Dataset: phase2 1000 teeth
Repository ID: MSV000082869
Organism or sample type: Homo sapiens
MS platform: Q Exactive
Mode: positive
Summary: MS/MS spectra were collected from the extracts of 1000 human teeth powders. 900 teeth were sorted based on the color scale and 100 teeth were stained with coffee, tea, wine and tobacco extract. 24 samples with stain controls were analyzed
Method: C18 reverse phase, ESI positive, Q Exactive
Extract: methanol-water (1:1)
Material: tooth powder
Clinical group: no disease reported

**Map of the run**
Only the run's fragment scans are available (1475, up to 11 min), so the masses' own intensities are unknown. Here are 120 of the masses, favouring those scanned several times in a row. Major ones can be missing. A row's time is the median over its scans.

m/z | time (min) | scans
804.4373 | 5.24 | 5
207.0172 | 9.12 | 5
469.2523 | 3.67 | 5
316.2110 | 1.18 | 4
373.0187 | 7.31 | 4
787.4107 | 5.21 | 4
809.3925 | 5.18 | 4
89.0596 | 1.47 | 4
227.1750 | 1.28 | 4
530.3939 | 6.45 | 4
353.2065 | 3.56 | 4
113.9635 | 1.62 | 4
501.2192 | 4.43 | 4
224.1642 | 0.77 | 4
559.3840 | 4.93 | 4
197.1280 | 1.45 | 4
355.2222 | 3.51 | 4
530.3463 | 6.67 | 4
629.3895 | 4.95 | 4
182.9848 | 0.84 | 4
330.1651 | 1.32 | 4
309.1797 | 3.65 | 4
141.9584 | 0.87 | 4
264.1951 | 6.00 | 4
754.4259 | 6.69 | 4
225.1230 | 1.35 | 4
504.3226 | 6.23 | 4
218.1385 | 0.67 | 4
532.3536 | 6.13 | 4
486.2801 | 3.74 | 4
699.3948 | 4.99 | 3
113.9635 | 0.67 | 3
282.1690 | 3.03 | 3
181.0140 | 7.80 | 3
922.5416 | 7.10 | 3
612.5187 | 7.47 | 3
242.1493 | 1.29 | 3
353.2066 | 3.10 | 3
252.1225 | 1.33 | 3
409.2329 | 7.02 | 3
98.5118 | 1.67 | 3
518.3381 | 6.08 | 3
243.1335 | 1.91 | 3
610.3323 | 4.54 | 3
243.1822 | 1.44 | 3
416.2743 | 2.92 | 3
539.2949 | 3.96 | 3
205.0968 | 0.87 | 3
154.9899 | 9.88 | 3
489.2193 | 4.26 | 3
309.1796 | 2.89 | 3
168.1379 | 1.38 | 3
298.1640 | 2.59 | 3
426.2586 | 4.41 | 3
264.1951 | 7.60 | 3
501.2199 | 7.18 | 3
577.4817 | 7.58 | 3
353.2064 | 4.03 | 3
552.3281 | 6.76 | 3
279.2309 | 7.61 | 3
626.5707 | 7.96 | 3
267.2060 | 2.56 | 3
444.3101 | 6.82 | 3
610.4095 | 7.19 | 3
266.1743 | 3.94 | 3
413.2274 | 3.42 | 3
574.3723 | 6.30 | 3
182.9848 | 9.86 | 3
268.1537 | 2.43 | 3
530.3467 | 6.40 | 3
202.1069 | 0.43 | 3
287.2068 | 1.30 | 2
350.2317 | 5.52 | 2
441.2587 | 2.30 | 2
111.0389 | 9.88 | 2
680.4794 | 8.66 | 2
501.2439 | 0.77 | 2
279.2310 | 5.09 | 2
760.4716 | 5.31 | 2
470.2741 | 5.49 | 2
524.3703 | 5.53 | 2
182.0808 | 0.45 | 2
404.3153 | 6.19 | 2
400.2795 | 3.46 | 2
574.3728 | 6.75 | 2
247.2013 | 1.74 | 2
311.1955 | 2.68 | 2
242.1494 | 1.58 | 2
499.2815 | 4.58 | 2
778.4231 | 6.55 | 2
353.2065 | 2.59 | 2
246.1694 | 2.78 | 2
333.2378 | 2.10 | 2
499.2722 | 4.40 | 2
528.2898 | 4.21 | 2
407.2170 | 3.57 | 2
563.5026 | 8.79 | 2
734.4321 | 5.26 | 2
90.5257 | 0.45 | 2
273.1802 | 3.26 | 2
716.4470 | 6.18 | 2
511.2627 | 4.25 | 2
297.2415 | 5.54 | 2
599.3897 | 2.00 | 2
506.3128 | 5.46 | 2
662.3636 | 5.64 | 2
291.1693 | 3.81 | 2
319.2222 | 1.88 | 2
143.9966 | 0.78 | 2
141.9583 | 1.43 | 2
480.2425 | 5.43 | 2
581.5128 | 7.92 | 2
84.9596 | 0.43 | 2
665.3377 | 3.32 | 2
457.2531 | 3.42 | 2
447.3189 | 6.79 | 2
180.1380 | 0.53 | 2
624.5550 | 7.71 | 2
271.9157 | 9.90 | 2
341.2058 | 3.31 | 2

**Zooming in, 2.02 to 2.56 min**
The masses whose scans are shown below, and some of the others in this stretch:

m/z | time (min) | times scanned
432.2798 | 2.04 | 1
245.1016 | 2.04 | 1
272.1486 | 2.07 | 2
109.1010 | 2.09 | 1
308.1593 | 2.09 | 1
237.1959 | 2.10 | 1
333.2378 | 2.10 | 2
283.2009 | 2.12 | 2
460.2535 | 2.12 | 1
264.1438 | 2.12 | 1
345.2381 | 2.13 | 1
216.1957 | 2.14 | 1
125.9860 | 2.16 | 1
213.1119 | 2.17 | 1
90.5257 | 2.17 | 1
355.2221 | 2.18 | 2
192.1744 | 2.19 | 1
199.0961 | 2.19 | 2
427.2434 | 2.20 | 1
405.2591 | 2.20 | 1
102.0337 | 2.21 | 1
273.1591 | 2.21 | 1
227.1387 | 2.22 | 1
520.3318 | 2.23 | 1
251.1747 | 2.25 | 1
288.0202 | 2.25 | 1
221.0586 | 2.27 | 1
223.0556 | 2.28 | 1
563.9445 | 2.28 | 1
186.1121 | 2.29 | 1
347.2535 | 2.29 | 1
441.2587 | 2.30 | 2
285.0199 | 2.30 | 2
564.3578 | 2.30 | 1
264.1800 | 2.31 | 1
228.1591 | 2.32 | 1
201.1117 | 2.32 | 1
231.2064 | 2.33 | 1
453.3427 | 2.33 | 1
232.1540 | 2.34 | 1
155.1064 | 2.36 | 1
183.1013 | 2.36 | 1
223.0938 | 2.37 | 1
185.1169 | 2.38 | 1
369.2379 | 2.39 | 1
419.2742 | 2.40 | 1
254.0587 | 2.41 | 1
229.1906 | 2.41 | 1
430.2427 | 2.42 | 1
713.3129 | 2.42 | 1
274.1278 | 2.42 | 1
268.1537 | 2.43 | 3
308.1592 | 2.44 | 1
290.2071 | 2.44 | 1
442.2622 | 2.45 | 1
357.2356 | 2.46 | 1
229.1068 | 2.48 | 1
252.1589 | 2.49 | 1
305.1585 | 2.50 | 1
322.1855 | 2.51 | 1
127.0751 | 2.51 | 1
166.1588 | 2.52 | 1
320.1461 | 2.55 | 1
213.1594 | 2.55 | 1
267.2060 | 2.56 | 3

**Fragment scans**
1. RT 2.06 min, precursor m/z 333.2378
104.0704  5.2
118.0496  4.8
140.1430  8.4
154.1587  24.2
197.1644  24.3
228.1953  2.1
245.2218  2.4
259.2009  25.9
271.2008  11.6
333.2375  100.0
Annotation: C16H33N2O5+; most likely C16H32N2O5 as [M+H]+. No structure assigned. (p = 0.94).
Annotated peaks:
- 333.2375 = C16H33N2O5+ (precursor)
- 271.2008 = C14H27N2O3+ loss of C2H6O2
- 259.2009 = C13H27N2O3+ loss of C3H6O2
- 245.2218 = C13H29N2O2+ loss of C3H4O3
- 228.1953 = C13H26NO2+
- 197.1644 = C11H21N2O+
- 154.1587 = C10H20N+
- 140.1430 = C9H18N+
- 118.0496 = C4H8NO3+
- 104.0704 = C4H10NO2+

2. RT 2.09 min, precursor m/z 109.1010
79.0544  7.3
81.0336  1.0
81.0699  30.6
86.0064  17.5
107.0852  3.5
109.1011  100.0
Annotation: Composition C8H13+; not identified further. (p = 1.00).
Annotated peaks:
- 109.1011 = C8H13+ (precursor)
- 81.0699 = C6H9+ loss of C2H4
- 79.0544 = C6H7+ loss of C2H6

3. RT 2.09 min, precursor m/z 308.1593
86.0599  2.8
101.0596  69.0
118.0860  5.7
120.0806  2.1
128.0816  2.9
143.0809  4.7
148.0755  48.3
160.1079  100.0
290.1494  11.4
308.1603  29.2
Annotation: Tentative composition C15H22N3O4+. (p = 0.65).
Annotated peaks:
- 308.1603 = C15H22N3O4+ (precursor)
- 290.1494 = C15H20N3O3+ loss of H2O
- 160.1079 = C6H14N3O2+
- 148.0755 = C9H10NO+
- 143.0809 = C6H11N2O2+
- 118.0860 = C5H12NO2+
- 101.0596 = C5H9O2+

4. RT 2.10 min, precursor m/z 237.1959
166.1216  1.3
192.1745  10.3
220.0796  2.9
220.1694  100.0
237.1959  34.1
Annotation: C14H25N2O+; most likely C14H24N2O as [M+H]+. No structure assigned. (p = 0.81).
Ranked candidates for C14H24N2O [M+H]+:
- 2-hexyl-2,3,5,6,7,8-hexahydro-1H-quinazolin-4-one, CCCCCCC1NC(=O)C2=C(CCCC2)N1: 0.28
- 7-amino-14-azadispiro[5.1.58.26]pentadecan-15-one, NC1C2(CCCCC2)NC(=O)C12CCCCC2: 0.04
- other: 0.68
Annotated peaks:
- 237.1959 = C14H25N2O+ (precursor)
- 220.1694 = C14H22NO+ loss of NH3
- 192.1745 = C13H22N+ loss of CH3NO

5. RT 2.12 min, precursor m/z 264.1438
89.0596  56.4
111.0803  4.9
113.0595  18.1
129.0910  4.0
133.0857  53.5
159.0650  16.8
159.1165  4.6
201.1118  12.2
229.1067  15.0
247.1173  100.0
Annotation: Composition C11H22NO6+; not identified further. (p = 0.97).
Annotated peaks:
- 247.1173 = C11H19O6+ loss of NH3
- 229.1067 = C11H17O5+ loss of H2O + NH3
- 201.1118 = C10H17O4+ loss of CH5NO2
- 159.0650 = C7H11O4+
- 133.0857 = C6H13O3+
- 129.0910 = C7H13O2+
- 113.0595 = C6H9O2+
- 111.0803 = C7H11O+
- 89.0596 = C4H9O2+

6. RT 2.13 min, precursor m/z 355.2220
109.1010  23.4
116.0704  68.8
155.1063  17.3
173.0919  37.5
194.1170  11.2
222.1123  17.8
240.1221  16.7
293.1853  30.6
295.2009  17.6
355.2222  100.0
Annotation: C18H31N2O5+; most likely C18H30N2O5 as [M+H]+. No structure assigned. This scan alone may not settle the call. (p = 0.77).
Annotated peaks:
- 355.2222 = C18H31N2O5+ (precursor)
- 295.2009 = C16H27N2O3+ loss of C2H4O2
- 293.1853 = C16H25N2O3+ loss of C2H6O2
- 240.1221 = C12H18NO4+
- 222.1123 = C12H16NO3+
- 194.1170 = C11H16NO2+
- 173.0919 = C7H13N2O3+
- 155.1063 = C9H15O2+
- 116.0704 = C5H10NO2+
- 109.1010 = C8H13+

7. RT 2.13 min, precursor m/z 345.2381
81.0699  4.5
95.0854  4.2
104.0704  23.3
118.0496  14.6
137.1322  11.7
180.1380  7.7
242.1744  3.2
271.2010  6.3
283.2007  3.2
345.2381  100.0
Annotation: Tentative composition C17H33N2O5+. (p = 0.81).
Annotated peaks:
- 345.2381 = C17H33N2O5+ (precursor)
- 283.2007 = C15H27N2O3+ loss of C2H6O2
- 271.2010 = C14H27N2O3+ loss of C3H6O2
- 242.1744 = C13H24NO3+
- 180.1380 = C11H18NO+
- 137.1322 = C10H17+
- 118.0496 = C4H8NO3+
- 104.0704 = C4H10NO2+
- 95.0854 = C7H11+
- 81.0699 = C6H9+

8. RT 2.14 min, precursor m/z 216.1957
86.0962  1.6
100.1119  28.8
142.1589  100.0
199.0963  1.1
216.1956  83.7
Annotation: C12H26NO2+; most likely C12H25NO2 as [M+H]+. No structure assigned. (p = 0.99). Likely class: Carboxylic acids and derivatives.
Ranked candidates for C12H25NO2 [M+H]+:
- 3-(dibutylamino)-2-methylpropanoic acid, CCCCN(CCCC)CC(C)C(=O)O: 0.10
- methyl 3-(dibutylamino)propanoate, CCCCN(CCCC)CCC(=O)OC: 0.05
- other: 0.85
Annotated peaks:
- 216.1956 = C12H26NO2+ (precursor)
- 142.1589 = C9H20N+ loss of C3H6O2
- 100.1119 = C6H14N+

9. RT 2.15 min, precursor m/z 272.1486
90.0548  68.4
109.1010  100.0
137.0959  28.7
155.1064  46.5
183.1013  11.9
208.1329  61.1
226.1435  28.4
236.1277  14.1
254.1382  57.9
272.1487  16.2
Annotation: [M+H]+ of C13H21NO5; a weak lead is CC(NC(=O)C1CCC(C)(C(=O)O)C1(C)C)C(=O)O or something close to it. (p = 0.50). Likely class: Carboxylic acids and derivatives.
Ranked candidates for C13H21NO5 [M+H]+:
- CC(NC(=O)C1CCC(C)(C(=O)O)C1(C)C)C(=O)O: 0.31
- other: 0.69
Annotated peaks:
- 272.1487 = C13H22NO5+ (precursor)
- 254.1382 = C13H20NO4+ loss of H2O
- 236.1277 = C13H18NO3+ loss of 2 H2O
- 226.1435 = C12H20NO3+ loss of CH2O2
- 208.1329 = C12H18NO2+ loss of CH2O2 + H2O
- 183.1013 = C10H15O3+ loss of C3H7NO2
- 155.1064 = C9H15O2+
- 137.0959 = C9H13O+
- 109.1010 = C8H13+
- 90.0548 = C3H8NO2+

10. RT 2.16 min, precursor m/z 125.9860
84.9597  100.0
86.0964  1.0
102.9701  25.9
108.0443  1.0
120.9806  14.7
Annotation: Reads as calcium adduct ion (CaC3H4NO2+). (p = 0.65)

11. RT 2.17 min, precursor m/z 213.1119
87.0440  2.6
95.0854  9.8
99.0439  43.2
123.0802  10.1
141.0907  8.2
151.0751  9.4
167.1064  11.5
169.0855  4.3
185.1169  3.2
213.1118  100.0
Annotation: Composition C11H17O4+; not identified further. (p = 0.99).
Annotated peaks:
- 213.1118 = C11H17O4+ (precursor)
- 185.1169 = C10H17O3+ loss of CO
- 169.0855 = C9H13O3+ loss of C2H4O
- 167.1064 = C10H15O2+ loss of CH2O2
- 151.0751 = C9H11O2+ loss of C2H6O2
- 141.0907 = C8H13O2+ loss of C3H4O2
- 123.0802 = C8H11O+ loss of C3H6O3
- 99.0439 = C5H7O2+
- 95.0854 = C7H11+
- 87.0440 = C4H7O2+

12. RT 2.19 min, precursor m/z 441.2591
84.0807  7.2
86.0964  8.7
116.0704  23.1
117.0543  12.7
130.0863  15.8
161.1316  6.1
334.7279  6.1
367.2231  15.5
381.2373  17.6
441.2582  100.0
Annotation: Neutral losses: C2H4O2 to 381.2373. Fragments with one fitting formula: 161.1316 C12H17+, 130.0863 C6H12NO2+, 117.0543 C5H9O3+, 116.0704 C5H10NO2+, 86.0964 C5H12N+, 84.0807 C5H10N+. Commonly read as 86.0964 (leucine or isoleucine immonium), 84.0807 (lysine or pipecolate immonium), though other structures fit. Ranked ion formulas (unconfirmed): C22H37N2O7+, score 0.23.

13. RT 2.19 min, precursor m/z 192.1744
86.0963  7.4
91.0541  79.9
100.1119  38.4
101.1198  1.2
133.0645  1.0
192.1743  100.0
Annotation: [M]+ of C13H22N; a weak lead is Benzyl-triethylammonium, CC[N+](CC)(CC)Cc1ccccc1 or something close to it. (p = 0.68). Likely class: Benzene and substituted derivatives.
Ranked candidates for C13H22N [M]+:
- Benzyl-triethylammonium, CC[N+](CC)(CC)Cc1ccccc1: 0.47
- other: 0.53
Annotated peaks:
- 192.1743 = C13H22N+ (precursor)
- 100.1119 = C6H14N+ loss of C7H8
- 91.0541 = C7H7+
- 86.0963 = C5H12N+

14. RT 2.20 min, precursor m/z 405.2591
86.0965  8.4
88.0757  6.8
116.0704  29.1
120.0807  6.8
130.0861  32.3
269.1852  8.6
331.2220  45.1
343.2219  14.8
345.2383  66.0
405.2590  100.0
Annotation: Neutral losses: C2H4O2 to 345.2383. Fragments with one fitting formula: 130.0861 C6H12NO2+, 120.0807 C8H10N+, 116.0704 C5H10NO2+, 88.0757 C4H10NO+, 86.0965 C5H12N+. Ranked ion formulas (unconfirmed): C19H37N2O7+, score 0.39.

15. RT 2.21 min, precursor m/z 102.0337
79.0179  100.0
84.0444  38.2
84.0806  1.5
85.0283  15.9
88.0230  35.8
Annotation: No confident match or formula.

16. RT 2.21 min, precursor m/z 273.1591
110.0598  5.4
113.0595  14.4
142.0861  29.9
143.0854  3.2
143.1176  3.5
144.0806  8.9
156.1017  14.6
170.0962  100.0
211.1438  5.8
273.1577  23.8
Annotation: C16H21N2O2+; most likely C16H20N2O2 as [M+H]+. No structure assigned. (p = 0.98).
Ranked candidates for C16H20N2O2 [M+H]+:
- COC(=O)CCN1CCCC1c1cc2ccccc2[nH]1 (in silico): 0.11
- other: 0.89
Annotated peaks:
- 273.1577 = C16H21N2O2+ (precursor)
- 170.0962 = C12H12N+
- 156.1017 = C8H14NO2+
- 144.0806 = C10H10N+
- 142.0861 = C7H12NO2+
- 113.0595 = C6H9O2+
- 110.0598 = C6H8NO+

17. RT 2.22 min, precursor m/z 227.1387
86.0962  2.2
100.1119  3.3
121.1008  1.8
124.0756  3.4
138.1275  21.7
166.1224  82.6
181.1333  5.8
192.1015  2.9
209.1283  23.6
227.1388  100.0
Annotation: C11H19N2O3+; most likely C11H18N2O3 as [M+H]+. No structure assigned. (p = 0.98). Likely class: Diazines.
Ranked candidates for C11H18N2O3 [M+H]+:
- CCCCCC1NC(=O)NC(C)=C1C(=O)O: 0.23
- CCC1=C(C(=O)O)C(CC(C)C)NC(=O)N1: 0.04
- other: 0.73
Annotated peaks:
- 227.1388 = C11H19N2O3+ (precursor)
- 209.1283 = C11H17N2O2+ loss of H2O
- 181.1333 = C10H17N2O+ loss of CH2O2
- 166.1224 = C10H16NO+ loss of CH3NO2
- 138.1275 = C9H16N+ loss of C2H3NO3
- 124.0756 = C7H10NO+

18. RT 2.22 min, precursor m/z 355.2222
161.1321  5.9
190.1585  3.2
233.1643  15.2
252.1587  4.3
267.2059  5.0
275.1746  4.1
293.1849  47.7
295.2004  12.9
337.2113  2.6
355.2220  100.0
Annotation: C18H31N2O5+; most likely C18H30N2O5 as [M+H]+. No structure assigned. (p = 0.96).
Annotated peaks:
- 355.2220 = C18H31N2O5+ (precursor)
- 337.2113 = C18H29N2O4+ loss of H2O
- 295.2004 = C16H27N2O3+ loss of C2H4O2
- 293.1849 = C16H25N2O3+ loss of C2H6O2
- 275.1746 = C16H23N2O2+
- 267.2059 = C15H27N2O2+ loss of C3H4O3
- 252.1587 = C14H22NO3+
- 233.1643 = C14H21N2O+
- 190.1585 = C13H20N+
- 161.1321 = C12H17+

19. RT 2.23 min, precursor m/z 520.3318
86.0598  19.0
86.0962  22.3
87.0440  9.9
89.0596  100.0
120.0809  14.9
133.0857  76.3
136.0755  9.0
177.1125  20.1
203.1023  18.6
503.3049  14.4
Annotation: Composition C22H50NO12+; not identified further. (p = 1.00).
Annotated peaks:
- 503.3049 = C22H47O12+ loss of NH3
- 177.1125 = C8H17O4+
- 133.0857 = C6H13O3+
- 89.0596 = C4H9O2+
- 87.0440 = C4H7O2+

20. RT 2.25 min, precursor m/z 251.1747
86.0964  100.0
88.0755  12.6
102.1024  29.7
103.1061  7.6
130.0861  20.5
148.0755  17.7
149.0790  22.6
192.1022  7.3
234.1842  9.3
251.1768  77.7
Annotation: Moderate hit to Lidocaine-N-Oxide, CC[N+]([O-])(CC)CC(=O)Nc1c(C)cccc1C; C14H22N2O2 as [M+H]+. The formula is firmer than the structure. (Organic acids and derivatives > Carboxylic acids and derivatives).
Annotated peaks:
- 251.1768 = C14H23N2O2+ (precursor)
- 148.0755 = C9H10NO+
- 130.0861 = C6H12NO2+
- 88.0755 = C4H10NO+
- 86.0964 = C5H12N+

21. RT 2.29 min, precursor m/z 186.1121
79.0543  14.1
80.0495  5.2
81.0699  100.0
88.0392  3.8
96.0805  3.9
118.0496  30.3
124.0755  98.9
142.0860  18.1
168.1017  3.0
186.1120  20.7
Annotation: Composition C9H16NO3+; not identified further. (p = 0.99).
Annotated peaks:
- 186.1120 = C9H16NO3+ (precursor)
- 142.0860 = C7H12NO2+ loss of C2H4O
- 124.0755 = C7H10NO+ loss of C2H6O2
- 118.0496 = C4H8NO3+ loss of C5H8
- 81.0699 = C6H9+
- 80.0495 = C5H6N+
- 79.0543 = C6H7+

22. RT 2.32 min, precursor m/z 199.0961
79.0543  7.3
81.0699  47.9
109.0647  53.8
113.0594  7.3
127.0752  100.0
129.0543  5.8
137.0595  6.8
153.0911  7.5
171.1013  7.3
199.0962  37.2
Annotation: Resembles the [M+H]+ spectrum of 3,4-dimethoxy-5-hydroxybenzaldehyde (COC(=CO)C(=CCC=O)OC, m/z 173.0808); the precursor differs by +C2H2. Likely C10H14O4, observed as [M+H]+. The link is tentative.
Annotated peaks:
- 199.0962 = C10H15O4+ (precursor)
- 137.0595 = C8H9O2+ loss of C2H6O2
- 127.0752 = C7H11O2+ loss of C3H4O2
- 113.0594 = C6H9O2+ loss of C4H6O2
- 109.0647 = C7H9O+ loss of C3H6O3
- 81.0699 = C6H9+

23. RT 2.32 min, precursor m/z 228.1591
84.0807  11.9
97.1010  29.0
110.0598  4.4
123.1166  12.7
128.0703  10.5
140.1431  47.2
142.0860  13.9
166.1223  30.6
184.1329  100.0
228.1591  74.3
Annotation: Composition C12H22NO3+; not identified further. (p = 0.99).
Annotated peaks:
- 228.1591 = C12H22NO3+ (precursor)
- 184.1329 = C10H18NO2+ loss of C2H4O
- 166.1223 = C10H16NO+ loss of C2H6O2
- 142.0860 = C7H12NO2+ loss of C5H10O
- 140.1431 = C9H18N+ loss of C3H4O3
- 128.0703 = C6H10NO2+
- 123.1166 = C9H15+
- 110.0598 = C6H8NO+
- 97.1010 = C7H13+
- 84.0807 = C5H10N+

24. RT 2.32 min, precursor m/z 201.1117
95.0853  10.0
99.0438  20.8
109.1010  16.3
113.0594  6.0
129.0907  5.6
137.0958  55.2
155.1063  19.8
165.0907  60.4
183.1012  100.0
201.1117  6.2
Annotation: C10H17O4+; most likely C10H16O4 as [M+H]+. No structure assigned. (p = 0.96).
Annotated peaks:
- 201.1117 = C10H17O4+ (precursor)
- 183.1012 = C10H15O3+ loss of H2O
- 165.0907 = C10H13O2+ loss of 2 H2O
- 155.1063 = C9H15O2+ loss of CH2O2
- 137.0958 = C9H13O+ loss of CH2O2 + H2O
- 129.0907 = C7H13O2+ loss of C3H4O2
- 113.0594 = C6H9O2+ loss of C4H8O2
- 109.1010 = C8H13+ loss of C2H4O4
- 99.0438 = C5H7O2+
- 95.0853 = C7H11+

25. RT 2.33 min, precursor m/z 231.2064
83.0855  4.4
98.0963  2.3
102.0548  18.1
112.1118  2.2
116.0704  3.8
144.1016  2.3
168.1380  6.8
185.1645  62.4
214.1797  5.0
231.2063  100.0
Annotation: Composition C12H27N2O2+; not identified further. (p = 0.91).
Annotated peaks:
- 231.2063 = C12H27N2O2+ (precursor)
- 214.1797 = C12H24NO2+ loss of NH3
- 185.1645 = C10H21N2O+ loss of C2H6O
- 168.1380 = C10H18NO+
- 116.0704 = C5H10NO2+
- 102.0548 = C4H8NO2+
- 83.0855 = C6H11+

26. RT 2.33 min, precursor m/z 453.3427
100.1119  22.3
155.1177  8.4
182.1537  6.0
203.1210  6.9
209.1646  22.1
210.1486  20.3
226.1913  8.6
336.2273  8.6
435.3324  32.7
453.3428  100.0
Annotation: Composition C24H45N4O4+; not identified further. (p = 1.00). Likely class: Lactams.
Annotated peaks:
- 453.3428 = C24H45N4O4+ (precursor)
- 435.3324 = C24H43N4O3+ loss of H2O
- 336.2273 = C18H30N3O3+
- 226.1913 = C12H24N3O+
- 210.1486 = C12H20NO2+
- 209.1646 = C12H21N2O+
- 182.1537 = C11H20NO+
- 155.1177 = C8H15N2O+
- 100.1119 = C6H14N+

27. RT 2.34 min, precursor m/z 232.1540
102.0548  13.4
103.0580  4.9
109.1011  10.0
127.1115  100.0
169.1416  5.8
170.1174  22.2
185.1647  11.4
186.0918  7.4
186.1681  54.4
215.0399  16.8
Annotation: Composition C11H22NO4+; not identified further. (p = 0.99).
Annotated peaks:
- 170.1174 = C9H16NO2+ loss of C2H6O2
- 127.1115 = C8H15O+
- 109.1011 = C8H13+
- 102.0548 = C4H8NO2+

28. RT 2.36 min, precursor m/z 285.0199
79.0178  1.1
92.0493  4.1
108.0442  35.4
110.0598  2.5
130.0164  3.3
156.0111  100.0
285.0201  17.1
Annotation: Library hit: Sulfachloropyridazine; C10H9ClN4O2S; [M+H]+; c1cc(N)ccc1S(=O)(=O)Nc1ccc(Cl)nn1. (Benzenoids > Benzene and substituted derivatives).
Annotated peaks:
- 285.0201 = C10H10ClN4O2S+ (precursor)
- 156.0111 = C6H6NO2S+ from *S(=O)(=O)c1ccc(N)cc1
- 130.0164 = C4H5ClN3+ from *Nc1ccc(Cl)nn1
- 110.0598 = C6H8NO+
- 108.0442 = C6H6NO+
- 92.0493 = C6H6N+ from *c1ccc(N)cc1

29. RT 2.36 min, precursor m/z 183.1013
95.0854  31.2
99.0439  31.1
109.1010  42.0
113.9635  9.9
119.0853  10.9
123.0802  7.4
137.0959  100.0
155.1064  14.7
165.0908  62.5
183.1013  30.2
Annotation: Comes out with scan 24, and the two masses fit one molecule, C10H16O4, as [M+H]+ there and [M+H-H2O]+ here. That would make the ion C10H15O3+.
Annotated peaks:
- 183.1013 = C10H15O3+ (precursor)
- 165.0908 = C10H13O2+ loss of H2O
- 155.1064 = C9H15O2+ loss of CO
- 137.0959 = C9H13O+ loss of CH2O2
- 123.0802 = C8H11O+ loss of C2H4O2
- 119.0853 = C9H11+ loss of CH2O2 + H2O
- 109.1010 = C8H13+ loss of C2H2O3
- 99.0439 = C5H7O2+ loss of C5H8O
- 95.0854 = C7H11+ loss of C3H4O3

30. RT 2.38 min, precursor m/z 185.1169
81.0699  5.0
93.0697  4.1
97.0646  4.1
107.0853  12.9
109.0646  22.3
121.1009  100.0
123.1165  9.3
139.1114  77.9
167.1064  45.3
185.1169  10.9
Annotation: Composition C10H17O3+; not identified further. (p = 1.00).
Annotated peaks:
- 185.1169 = C10H17O3+ (precursor)
- 167.1064 = C10H15O2+ loss of H2O
- 139.1114 = C9H15O+ loss of CH2O2
- 123.1165 = C9H15+ loss of CH2O3
- 121.1009 = C9H13+ loss of CH2O2 + H2O
- 109.0646 = C7H9O+ loss of C3H8O2
- 107.0853 = C8H11+ loss of C2H6O3
- 97.0646 = C6H9O+ loss of C4H8O2
- 93.0697 = C7H9+ loss of C3H8O3
- 81.0699 = C6H9+

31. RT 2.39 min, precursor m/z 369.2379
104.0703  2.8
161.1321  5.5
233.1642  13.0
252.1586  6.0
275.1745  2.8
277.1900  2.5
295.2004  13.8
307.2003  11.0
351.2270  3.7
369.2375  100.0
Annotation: Tentative composition C19H33N2O5+. (p = 0.88).
Annotated peaks:
- 369.2375 = C19H33N2O5+ (precursor)
- 351.2270 = C19H31N2O4+ loss of H2O
- 307.2003 = C17H27N2O3+ loss of C2H6O2
- 295.2004 = C16H27N2O3+ loss of C3H6O2
- 277.1900 = C16H25N2O2+ loss of C3H8O3
- 275.1745 = C16H23N2O2+
- 252.1586 = C14H22NO3+
- 233.1642 = C14H21N2O+
- 161.1321 = C12H17+
- 104.0703 = C4H10NO2+

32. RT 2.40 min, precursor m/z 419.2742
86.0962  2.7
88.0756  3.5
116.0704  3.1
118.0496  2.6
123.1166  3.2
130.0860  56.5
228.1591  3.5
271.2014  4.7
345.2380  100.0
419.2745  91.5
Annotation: Tentative composition C20H39N2O7+. (p = 0.51).
Annotated peaks:
- 419.2745 = C20H39N2O7+ (precursor)
- 345.2380 = C17H33N2O5+ loss of C3H6O2
- 271.2014 = C14H27N2O3+
- 130.0860 = C6H12NO2+

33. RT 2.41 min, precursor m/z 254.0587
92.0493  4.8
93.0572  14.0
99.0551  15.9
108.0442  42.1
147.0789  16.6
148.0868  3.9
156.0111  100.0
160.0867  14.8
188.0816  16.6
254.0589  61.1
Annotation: C10H12N3O3S+; most likely C10H11N3O3S as [M+H]+. No structure assigned. (p = 1.00). Likely class: Benzene and substituted derivatives.
Annotated peaks:
- 254.0589 = C10H12N3O3S+ (precursor)
- 188.0816 = C10H10N3O+ loss of H2O2S
- 160.0867 = C9H10N3+ loss of CH2O3S
- 156.0111 = C6H6NO2S+ loss of C4H6N2O
- 147.0789 = C8H9N3+•
- 108.0442 = C6H6NO+
- 99.0551 = C4H7N2O+
- 93.0572 = C6H7N+•
- 92.0493 = C6H6N+

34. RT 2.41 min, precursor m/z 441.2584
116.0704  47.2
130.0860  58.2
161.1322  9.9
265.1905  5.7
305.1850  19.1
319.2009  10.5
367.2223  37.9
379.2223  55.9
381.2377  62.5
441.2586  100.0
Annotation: Tentative composition C22H37N2O7+. (p = 0.84).
Annotated peaks:
- 441.2586 = C22H37N2O7+ (precursor)
- 381.2377 = C20H33N2O5+ loss of C2H4O2
- 379.2223 = C20H31N2O5+ loss of C2H6O2
- 367.2223 = C19H31N2O5+ loss of C3H6O2
- 319.2009 = C18H27N2O3+
- 305.1850 = C17H25N2O3+
- 265.1905 = C15H25N2O2+
- 161.1322 = C12H17+
- 130.0860 = C6H12NO2+
- 116.0704 = C5H10NO2+

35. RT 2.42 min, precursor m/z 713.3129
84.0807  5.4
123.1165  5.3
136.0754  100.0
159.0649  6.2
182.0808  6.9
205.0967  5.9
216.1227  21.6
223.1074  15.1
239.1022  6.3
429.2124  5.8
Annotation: C34H45N6O11+; most likely C34H44N6O11 as [M+H]+. No structure assigned. (p = 0.90). Likely class: Polypeptides.
Ranked candidates for C34H44N6O11 [M+H]+:
- CC(C)CC(NC(=O)C1CCC(=O)N1)C(=O)NC(CO)C(=O)NC(Cc1ccc(O)cc1)C(=O)NCC(=O)NC(Cc1ccc(O)cc1)C(=O)O (in silico): 0.14
- CCC(C)C(NC(=O)C1CCC(=O)N1)C(=O)NC(CO)C(=O)NC(Cc1ccc(O)cc1)C(=O)NCC(=O)NC(Cc1ccc(O)cc1)C(=O)O (in silico): 0.04
- other: 0.82
Annotated peaks:
- 239.1022 = C11H15N2O4+
- 223.1074 = C11H15N2O3+
- 216.1227 = C10H18NO4+
- 205.0967 = C11H13N2O2+
- 182.0808 = C9H12NO3+
- 159.0649 = C7H11O4+
- 136.0754 = C8H10NO+
- 123.1165 = C9H15+
- 84.0807 = C5H10N+

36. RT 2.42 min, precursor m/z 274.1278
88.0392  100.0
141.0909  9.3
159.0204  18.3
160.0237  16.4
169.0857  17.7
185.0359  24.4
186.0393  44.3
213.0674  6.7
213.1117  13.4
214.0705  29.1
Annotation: C12H20NO6+; most likely C12H19NO6 as [M+H]+. No structure assigned. (p = 0.75). Likely class: Carboxylic acids and derivatives.
Annotated peaks:
- 214.0705 = C9H12NO5+ loss of C3H8O
- 213.1117 = C11H17O4+ loss of CH3NO2
- 186.0393 = C7H8NO5+ loss of C5H12O
- 169.0857 = C9H13O3+
- 160.0237 = C5H6NO5+
- 141.0909 = C8H13O2+
- 88.0392 = C3H6NO2+

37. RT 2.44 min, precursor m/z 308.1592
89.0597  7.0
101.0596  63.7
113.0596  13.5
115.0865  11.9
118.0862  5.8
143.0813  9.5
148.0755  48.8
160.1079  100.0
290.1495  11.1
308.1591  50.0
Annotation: Tentative composition C15H22N3O4+. (p = 0.65).
Annotated peaks:
- 308.1591 = C15H22N3O4+ (precursor)
- 290.1495 = C15H20N3O3+ loss of H2O
- 160.1079 = C6H14N3O2+
- 148.0755 = C9H10NO+
- 143.0813 = C6H11N2O2+
- 118.0862 = C5H12NO2+
- 115.0865 = C5H11N2O+
- 113.0596 = C6H9O2+
- 101.0596 = C5H9O2+

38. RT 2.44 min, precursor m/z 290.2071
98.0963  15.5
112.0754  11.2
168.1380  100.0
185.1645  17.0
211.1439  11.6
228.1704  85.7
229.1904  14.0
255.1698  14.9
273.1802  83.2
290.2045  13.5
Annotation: Composition C13H28N3O4+; not identified further. (p = 0.97). Likely class: Carboxylic acids and derivatives.
Annotated peaks:
- 290.2045 = C13H28N3O4+ (precursor)
- 273.1802 = C13H25N2O4+ loss of NH3
- 255.1698 = C13H23N2O3+ loss of H2O + NH3
- 229.1904 = C12H25N2O2+ loss of CH3NO2
- 228.1704 = C11H22N3O2+ loss of C2H6O2
- 211.1439 = C11H19N2O2+
- 185.1645 = C10H21N2O+
- 168.1380 = C10H18NO+
- 112.0754 = C6H10NO+
- 98.0963 = C6H12N+

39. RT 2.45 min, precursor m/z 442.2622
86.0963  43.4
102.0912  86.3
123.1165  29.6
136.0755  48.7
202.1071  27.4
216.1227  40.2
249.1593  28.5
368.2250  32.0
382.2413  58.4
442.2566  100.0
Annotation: Tentative composition C22H37N2O7+. The selected precursor is its M+1 isotope peak. (p = 0.76)

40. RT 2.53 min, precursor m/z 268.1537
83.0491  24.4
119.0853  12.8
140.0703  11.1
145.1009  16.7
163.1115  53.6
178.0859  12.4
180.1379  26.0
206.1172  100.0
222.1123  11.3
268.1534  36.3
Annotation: Composition C14H22NO4+; not identified further. (p = 1.00).
Annotated peaks:
- 268.1534 = C14H22NO4+ (precursor)
- 222.1123 = C12H16NO3+ loss of C2H6O
- 206.1172 = C12H16NO2+ loss of C2H6O2
- 180.1379 = C11H18NO+ loss of C3H4O3
- 178.0859 = C10H12NO2+ loss of C4H10O2
- 163.1115 = C11H15O+
- 145.1009 = C11H13+
- 140.0703 = C7H10NO2+
- 119.0853 = C9H11+
- 83.0491 = C5H7O+

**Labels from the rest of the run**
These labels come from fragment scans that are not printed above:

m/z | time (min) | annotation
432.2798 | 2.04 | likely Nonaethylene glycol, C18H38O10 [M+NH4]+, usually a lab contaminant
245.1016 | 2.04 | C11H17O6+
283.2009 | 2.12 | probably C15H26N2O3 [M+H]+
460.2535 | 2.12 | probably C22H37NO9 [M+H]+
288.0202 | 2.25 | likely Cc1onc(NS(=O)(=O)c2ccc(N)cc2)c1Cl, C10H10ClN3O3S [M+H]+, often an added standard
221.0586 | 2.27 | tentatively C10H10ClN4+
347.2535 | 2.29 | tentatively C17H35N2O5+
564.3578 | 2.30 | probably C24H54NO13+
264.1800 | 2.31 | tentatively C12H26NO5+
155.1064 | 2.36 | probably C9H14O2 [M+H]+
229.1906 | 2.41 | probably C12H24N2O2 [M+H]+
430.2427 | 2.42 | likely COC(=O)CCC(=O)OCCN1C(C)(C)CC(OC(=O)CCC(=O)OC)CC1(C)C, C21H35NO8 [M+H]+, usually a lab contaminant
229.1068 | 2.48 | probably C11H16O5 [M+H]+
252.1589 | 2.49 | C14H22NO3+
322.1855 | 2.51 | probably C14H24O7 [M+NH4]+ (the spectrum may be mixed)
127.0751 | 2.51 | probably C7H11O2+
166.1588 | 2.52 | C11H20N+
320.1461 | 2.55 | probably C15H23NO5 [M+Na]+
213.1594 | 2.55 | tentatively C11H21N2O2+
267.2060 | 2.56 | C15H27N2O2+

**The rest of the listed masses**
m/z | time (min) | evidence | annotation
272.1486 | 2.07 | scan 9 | tentatively CC(NC(=O)C1CCC(C)(C(=O)O)C1(C)C)C(=O)O or an isomer, C13H21NO5 [M+H]+
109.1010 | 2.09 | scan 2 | C8H13+
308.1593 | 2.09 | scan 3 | tentatively C15H22N3O4+
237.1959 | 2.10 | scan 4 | probably C14H24N2O [M+H]+
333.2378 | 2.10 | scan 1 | probably C16H32N2O5 [M+H]+
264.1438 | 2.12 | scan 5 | C11H22NO6+
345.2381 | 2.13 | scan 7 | tentatively C17H33N2O5+
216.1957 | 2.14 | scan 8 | probably C12H25NO2 [M+H]+
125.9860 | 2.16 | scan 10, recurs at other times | probably a calcium adduct ion (perhaps background, or a peak's tail)
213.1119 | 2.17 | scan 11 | C11H17O4+
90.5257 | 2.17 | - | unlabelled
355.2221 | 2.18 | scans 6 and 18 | probably C18H30N2O5 [M+H]+
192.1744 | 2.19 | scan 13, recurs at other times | tentatively Benzyl-triethylammonium or an isomer, C13H22N [M]+, usually a lab contaminant (perhaps background, or a peak's tail)
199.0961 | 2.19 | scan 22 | probably C10H14O4 [M+H]+
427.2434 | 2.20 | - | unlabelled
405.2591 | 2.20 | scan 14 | unlabelled
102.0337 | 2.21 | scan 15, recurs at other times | unlabelled (perhaps background, or a peak's tail)
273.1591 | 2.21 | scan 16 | probably C16H20N2O2 [M+H]+
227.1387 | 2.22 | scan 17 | probably C11H18N2O3 [M+H]+
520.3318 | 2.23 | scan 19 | C22H50NO12+
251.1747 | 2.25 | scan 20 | tentatively Lidocaine-N-Oxide or an isomer, C14H22N2O2 [M+H]+
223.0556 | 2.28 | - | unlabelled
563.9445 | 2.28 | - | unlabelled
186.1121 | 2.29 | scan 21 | C9H16NO3+
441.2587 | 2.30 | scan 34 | tentatively C22H37N2O7+
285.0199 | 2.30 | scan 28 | putatively Sulfachloropyridazine, C10H9ClN4O2S [M+H]+, often an added standard
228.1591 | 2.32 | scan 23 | C12H22NO3+
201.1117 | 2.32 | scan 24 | probably C10H16O4 [M+H]+
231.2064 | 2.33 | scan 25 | C12H27N2O2+
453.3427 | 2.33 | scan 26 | C24H45N4O4+
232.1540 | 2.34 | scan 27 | C11H22NO4+
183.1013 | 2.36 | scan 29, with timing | probably [M+H-H2O]+ of the molecule that gives 201.1117 (C10H16O4)
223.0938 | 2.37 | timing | probably [M+Na]+ of the molecule that gives 201.1117 (C10H16O4)
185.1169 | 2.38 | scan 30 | C10H17O3+
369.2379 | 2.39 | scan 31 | tentatively C19H33N2O5+
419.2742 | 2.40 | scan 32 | tentatively C20H39N2O7+
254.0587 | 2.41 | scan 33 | probably C10H11N3O3S [M+H]+
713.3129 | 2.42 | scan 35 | probably C34H44N6O11 [M+H]+
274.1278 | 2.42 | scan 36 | probably C12H19NO6 [M+H]+
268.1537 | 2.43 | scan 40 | C14H22NO4+
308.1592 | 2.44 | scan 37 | tentatively C15H22N3O4+
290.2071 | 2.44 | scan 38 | C13H28N3O4+
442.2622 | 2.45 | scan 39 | perhaps an isotope peak of C22H37N2O7+
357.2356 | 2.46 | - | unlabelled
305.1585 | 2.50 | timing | probably [M+H]+ of the molecule that gives 322.1855 (C14H24O7)

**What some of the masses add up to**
- At 2.32 min, 3 masses probably come from one molecule, C10H16O4: 201.1117 [M+H]+, 223.0938 [M+Na]+ and 183.1013 [M+H-H2O]+.
- At 2.51 min, 2 masses probably come from one molecule, C14H24O7: 322.1855 [M+NH4]+ and 305.1585 [M+H]+.